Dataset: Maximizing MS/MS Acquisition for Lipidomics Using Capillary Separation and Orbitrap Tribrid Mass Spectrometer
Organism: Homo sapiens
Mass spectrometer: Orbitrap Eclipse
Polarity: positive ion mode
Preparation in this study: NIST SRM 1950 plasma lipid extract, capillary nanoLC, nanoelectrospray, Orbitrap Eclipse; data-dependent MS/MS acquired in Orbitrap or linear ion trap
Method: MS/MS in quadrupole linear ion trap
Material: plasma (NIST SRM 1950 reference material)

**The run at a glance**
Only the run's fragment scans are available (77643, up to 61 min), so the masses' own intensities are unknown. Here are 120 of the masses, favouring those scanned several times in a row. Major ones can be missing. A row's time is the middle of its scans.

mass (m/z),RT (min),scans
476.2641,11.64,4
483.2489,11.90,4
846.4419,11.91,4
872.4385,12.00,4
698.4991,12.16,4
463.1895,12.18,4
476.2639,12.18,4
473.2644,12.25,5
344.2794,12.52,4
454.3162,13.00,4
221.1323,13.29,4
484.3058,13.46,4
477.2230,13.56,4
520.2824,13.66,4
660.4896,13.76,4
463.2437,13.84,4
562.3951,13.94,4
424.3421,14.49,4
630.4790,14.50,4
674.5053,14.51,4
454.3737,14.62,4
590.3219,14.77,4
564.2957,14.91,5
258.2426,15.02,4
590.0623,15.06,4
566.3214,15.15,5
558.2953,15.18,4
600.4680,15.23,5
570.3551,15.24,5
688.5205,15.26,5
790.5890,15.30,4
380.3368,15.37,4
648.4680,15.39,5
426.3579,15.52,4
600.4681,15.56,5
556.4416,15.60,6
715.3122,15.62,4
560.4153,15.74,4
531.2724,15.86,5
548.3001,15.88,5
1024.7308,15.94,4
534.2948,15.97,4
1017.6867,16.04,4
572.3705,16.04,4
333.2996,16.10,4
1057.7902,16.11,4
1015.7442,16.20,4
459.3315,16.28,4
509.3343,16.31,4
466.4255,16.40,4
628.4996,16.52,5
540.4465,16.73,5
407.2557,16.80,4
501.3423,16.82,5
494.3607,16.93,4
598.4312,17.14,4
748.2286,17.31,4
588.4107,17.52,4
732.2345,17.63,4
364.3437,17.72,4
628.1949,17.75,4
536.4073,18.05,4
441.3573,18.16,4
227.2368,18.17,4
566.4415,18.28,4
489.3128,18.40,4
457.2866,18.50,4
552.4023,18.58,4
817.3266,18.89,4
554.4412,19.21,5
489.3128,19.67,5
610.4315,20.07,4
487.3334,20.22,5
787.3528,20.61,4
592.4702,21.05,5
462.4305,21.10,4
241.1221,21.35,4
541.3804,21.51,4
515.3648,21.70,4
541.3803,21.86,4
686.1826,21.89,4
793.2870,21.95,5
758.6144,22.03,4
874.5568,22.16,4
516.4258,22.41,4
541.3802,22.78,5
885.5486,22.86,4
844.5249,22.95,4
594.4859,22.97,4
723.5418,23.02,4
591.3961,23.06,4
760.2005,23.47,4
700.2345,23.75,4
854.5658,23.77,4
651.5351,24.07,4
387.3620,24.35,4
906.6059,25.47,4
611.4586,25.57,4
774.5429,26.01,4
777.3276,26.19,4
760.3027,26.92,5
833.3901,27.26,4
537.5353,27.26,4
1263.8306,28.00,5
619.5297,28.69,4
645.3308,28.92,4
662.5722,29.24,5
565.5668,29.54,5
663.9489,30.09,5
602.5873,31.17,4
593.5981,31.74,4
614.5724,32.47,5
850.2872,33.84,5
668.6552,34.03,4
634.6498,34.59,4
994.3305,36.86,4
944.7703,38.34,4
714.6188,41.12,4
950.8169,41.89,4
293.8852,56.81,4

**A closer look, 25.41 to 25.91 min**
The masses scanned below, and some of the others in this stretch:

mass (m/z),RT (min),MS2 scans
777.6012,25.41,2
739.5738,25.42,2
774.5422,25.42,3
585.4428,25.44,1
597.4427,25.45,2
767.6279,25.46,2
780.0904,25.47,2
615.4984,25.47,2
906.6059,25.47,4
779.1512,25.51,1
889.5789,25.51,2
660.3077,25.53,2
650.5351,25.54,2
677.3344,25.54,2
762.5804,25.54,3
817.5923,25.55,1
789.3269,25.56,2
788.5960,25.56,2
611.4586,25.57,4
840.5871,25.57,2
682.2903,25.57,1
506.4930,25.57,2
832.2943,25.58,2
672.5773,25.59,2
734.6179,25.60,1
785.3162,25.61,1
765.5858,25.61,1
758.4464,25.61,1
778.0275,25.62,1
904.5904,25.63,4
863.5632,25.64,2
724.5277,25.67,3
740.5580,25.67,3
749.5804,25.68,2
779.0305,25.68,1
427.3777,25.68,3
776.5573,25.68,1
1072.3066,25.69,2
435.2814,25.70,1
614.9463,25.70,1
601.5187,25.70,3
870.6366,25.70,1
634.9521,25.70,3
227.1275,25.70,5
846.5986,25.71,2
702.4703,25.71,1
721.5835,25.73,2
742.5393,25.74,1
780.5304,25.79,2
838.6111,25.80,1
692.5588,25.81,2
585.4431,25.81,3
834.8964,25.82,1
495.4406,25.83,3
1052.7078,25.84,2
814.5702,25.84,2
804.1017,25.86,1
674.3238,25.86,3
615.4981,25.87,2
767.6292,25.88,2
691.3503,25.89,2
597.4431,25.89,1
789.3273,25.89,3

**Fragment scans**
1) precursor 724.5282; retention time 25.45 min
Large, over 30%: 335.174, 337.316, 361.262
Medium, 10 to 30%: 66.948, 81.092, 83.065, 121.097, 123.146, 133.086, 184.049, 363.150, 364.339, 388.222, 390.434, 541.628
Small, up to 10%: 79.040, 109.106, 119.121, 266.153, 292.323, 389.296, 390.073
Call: Ion formula probably C41H75NO7P+.

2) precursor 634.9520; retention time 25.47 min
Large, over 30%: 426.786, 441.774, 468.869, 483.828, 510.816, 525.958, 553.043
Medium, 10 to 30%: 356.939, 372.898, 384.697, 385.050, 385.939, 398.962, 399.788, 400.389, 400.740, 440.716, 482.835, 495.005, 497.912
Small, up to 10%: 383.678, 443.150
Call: Reads as inorganic or metal-containing ion.

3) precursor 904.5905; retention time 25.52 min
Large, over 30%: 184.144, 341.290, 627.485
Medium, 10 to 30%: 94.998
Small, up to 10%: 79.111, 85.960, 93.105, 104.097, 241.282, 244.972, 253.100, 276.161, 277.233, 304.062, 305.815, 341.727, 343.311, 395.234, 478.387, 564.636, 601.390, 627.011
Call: Ion formula probably C47H87NO13P+. This scan alone may not settle the call.
Fragment ions: 253.100 = C20H13+; 395.234 = C22H36O4P+; 478.387 = C29H52NO4+; 627.485 = C39H65NO5+•

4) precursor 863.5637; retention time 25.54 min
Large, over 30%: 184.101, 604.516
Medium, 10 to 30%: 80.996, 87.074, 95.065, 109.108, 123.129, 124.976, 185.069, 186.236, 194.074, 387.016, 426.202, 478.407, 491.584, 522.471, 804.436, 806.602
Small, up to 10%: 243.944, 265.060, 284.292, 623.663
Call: Ion formula probably C45H84O13P+. Another ion of the same compound would help confirm this.
Fragment ions: 80.996 = C4HO2+; 426.202 = C25H30O6+•

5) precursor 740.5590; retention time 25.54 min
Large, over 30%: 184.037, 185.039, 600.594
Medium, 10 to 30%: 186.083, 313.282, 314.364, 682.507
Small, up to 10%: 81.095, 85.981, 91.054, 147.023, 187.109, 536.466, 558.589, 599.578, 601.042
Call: Likely the lipid PC O-34:4 (C42H78NO7P, [M+H]+). This scan alone may not settle the call.
Fragment ions: 184.037 = C4H11NO5P+

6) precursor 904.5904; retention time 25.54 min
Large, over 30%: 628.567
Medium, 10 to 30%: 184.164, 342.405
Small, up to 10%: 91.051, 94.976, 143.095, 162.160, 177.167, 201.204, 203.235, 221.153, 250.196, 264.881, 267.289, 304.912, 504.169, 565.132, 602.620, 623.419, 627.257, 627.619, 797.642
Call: Ion formula probably C47H87NO13P+.
Fragment ions: 221.153 = C14H21O2+; 602.620 = C41H80NO+

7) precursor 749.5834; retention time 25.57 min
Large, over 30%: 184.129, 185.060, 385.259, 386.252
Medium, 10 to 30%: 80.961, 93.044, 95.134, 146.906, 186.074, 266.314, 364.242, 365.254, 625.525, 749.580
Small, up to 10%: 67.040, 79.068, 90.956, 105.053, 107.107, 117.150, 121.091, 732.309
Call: Unassigned.

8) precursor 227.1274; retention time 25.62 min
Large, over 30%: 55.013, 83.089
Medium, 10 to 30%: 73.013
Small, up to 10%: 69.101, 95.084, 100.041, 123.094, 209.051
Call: Composition C12H19O4+; not identified further. This scan alone may not settle the call. Much of the strong signal is not assigned to this ion.

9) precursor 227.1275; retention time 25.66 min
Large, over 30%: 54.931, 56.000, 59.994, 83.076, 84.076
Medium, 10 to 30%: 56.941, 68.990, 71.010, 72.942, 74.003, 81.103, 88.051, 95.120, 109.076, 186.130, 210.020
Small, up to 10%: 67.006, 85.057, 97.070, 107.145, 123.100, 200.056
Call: Ion formula probably C12H19O4+. This scan alone may not settle the call. Much of the strong signal is not assigned to this ion.

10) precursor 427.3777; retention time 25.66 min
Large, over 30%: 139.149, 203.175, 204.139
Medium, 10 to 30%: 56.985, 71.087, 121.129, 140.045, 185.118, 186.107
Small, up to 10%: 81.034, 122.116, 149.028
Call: Composition C26H51O4+; not identified further. This scan alone may not settle the call. Much of the strong signal is not assigned to this ion.

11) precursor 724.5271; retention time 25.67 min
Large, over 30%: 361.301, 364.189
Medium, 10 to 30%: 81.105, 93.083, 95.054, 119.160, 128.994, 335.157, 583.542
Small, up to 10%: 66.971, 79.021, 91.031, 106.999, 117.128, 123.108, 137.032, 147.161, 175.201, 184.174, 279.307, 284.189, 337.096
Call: Tentatively the lipid PE 36:3 (C41H76NO8P, [M+H-H2O]+).
Fragment ions: 117.128 = C7H17O+; 128.994 = CH6O5P+; 364.189 = C23H26NO3+; 583.542 = C40H71O2+ (CH4NO5P lost)

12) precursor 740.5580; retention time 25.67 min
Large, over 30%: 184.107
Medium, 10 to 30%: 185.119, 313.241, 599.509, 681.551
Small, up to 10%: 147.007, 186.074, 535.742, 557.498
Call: Ion formula probably C42H79NO7P+. This scan alone may not settle the call. Much of the strong signal is not assigned to this ion.

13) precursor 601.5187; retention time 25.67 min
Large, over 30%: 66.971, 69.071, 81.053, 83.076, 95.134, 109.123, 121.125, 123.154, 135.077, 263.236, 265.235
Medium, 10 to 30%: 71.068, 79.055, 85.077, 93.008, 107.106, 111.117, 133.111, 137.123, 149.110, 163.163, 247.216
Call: Ion formula probably C39H69O4+. This scan alone may not settle the call. Much of the strong signal is not assigned to this ion.

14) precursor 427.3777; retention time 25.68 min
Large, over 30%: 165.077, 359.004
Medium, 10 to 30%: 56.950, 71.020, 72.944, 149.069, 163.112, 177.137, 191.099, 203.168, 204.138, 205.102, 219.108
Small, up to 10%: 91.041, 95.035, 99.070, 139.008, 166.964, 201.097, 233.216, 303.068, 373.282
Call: Composition C26H51O4+; not identified further. This scan alone may not settle the call. Much of the strong signal is not assigned to this ion.

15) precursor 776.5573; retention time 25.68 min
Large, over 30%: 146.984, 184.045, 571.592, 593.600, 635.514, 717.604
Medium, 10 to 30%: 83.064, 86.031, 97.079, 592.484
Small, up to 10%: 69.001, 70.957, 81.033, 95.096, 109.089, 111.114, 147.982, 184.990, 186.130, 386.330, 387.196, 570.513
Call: Ion formula probably C45H79NO7P+.
Fragment ions: 81.033 = C5H5O+; 146.984 = C4H4O4P+; 593.600 = C43H77+ (C2H2NO7P lost); 635.514 = C39H72O4P+ (C6H7NO3 lost)

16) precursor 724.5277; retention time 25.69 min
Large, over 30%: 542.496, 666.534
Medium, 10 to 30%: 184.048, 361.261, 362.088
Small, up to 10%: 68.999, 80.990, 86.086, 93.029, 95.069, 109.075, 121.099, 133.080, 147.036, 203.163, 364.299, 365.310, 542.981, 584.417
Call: Ion formula probably C41H75NO7P+.
Fragment ions: 203.163 = C11H23O3+; 361.261 = C22H35NO3+•; 364.299 = C26H38N+; 666.534 = C40H75O5P+•

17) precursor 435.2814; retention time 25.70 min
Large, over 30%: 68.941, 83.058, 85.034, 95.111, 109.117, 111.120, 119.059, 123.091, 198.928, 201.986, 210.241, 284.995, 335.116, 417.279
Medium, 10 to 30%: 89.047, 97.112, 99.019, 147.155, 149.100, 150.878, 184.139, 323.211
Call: Unassigned.

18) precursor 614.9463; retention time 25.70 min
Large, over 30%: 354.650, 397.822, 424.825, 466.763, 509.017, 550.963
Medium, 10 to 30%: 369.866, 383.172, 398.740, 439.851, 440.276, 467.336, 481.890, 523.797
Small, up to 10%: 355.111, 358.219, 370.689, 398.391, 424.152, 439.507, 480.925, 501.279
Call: Reads as inorganic or metal-containing ion.

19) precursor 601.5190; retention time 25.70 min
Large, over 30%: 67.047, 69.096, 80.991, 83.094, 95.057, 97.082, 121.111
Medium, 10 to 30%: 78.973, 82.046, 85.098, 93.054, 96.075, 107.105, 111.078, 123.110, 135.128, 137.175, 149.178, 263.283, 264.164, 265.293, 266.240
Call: No annotation.

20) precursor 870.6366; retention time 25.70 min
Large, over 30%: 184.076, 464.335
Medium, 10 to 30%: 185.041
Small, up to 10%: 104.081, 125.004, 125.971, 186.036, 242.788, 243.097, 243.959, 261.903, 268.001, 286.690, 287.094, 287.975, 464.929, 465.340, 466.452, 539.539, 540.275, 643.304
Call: Ion formula probably C52H89NO7P+. Likely class: Glycerophospholipids.
Fragment ions: 184.076 = C12H10NO+

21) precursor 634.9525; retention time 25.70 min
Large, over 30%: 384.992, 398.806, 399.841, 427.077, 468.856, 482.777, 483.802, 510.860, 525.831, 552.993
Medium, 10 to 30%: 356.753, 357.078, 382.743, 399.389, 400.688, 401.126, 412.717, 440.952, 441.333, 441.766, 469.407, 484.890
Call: Reads as inorganic or metal-containing ion.

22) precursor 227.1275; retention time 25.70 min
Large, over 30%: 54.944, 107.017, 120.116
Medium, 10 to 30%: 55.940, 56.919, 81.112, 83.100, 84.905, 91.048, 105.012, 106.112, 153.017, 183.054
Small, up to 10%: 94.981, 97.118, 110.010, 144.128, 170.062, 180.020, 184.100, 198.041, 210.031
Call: Composition C12H19O4+; not identified further. This scan alone may not settle the call.

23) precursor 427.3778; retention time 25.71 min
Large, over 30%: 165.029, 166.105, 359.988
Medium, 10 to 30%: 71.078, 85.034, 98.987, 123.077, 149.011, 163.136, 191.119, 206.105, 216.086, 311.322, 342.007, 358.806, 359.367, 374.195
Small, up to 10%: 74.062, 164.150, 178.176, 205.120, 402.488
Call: Composition C26H51O4+; not identified further. This scan alone may not settle the call. Much of the strong signal is not assigned to this ion.

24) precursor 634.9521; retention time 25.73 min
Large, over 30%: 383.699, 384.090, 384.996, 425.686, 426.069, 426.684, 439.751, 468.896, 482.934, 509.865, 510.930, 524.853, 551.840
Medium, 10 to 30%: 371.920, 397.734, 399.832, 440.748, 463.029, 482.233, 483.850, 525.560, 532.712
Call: Reads as inorganic or metal-containing ion.

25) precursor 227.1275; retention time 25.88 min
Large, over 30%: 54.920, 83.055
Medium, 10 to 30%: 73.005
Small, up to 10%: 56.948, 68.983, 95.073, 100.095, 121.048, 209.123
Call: Ion formula probably C12H19O4+. This scan alone may not settle the call. Much of the strong signal is not assigned to this ion.

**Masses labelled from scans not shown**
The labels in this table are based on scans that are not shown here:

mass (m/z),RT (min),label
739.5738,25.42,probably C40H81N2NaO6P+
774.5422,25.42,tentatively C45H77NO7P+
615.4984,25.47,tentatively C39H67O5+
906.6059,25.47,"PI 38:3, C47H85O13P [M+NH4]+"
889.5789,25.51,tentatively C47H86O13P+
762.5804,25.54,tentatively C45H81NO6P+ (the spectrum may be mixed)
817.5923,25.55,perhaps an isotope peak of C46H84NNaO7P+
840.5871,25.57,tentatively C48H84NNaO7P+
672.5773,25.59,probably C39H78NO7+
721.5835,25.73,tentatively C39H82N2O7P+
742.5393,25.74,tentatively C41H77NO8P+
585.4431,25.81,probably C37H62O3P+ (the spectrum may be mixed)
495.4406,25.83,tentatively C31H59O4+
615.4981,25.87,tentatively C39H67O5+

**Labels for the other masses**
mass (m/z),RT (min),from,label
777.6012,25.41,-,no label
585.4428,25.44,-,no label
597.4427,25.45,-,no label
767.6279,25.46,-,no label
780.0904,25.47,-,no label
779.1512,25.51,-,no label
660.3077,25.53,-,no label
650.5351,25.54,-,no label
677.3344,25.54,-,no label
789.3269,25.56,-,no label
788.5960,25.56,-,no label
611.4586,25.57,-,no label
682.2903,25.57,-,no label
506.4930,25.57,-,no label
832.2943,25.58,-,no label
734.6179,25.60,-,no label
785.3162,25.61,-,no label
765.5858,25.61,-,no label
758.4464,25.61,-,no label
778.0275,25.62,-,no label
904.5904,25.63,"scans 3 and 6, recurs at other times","tentatively C47H87NO13P+ (perhaps background, or a peak's tail)"
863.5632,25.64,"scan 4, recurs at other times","tentatively C45H84O13P+ (perhaps background, or a peak's tail)"
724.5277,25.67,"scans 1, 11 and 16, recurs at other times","tentatively PE 36:3, C41H76NO8P [M+H-H2O]+ (perhaps background, or a peak's tail)"
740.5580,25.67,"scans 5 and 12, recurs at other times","likely PC O-34:4, C42H78NO7P [M+H]+ (perhaps background, or a peak's tail)"
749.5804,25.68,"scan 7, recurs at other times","no label (perhaps background, or a peak's tail)"
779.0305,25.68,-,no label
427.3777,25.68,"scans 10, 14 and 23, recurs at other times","probably C26H51O4+ (the spectrum may be mixed) (perhaps background, or a peak's tail)"
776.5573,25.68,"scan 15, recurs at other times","tentatively C45H79NO7P+ (perhaps background, or a peak's tail)"
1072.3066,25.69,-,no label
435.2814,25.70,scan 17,no label
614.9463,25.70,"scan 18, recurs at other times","probably an inorganic or metal-containing ion (perhaps background, or a peak's tail)"
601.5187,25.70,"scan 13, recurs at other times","tentatively C39H69O4+ (the spectrum may be mixed) (perhaps background, or a peak's tail)"
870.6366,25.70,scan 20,tentatively C52H89NO7P+
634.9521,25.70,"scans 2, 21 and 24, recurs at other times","probably an inorganic or metal-containing ion (perhaps background, or a peak's tail)"
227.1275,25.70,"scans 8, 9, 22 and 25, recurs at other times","probably C12H19O4+ (the spectrum may be mixed) (perhaps background, or a peak's tail)"
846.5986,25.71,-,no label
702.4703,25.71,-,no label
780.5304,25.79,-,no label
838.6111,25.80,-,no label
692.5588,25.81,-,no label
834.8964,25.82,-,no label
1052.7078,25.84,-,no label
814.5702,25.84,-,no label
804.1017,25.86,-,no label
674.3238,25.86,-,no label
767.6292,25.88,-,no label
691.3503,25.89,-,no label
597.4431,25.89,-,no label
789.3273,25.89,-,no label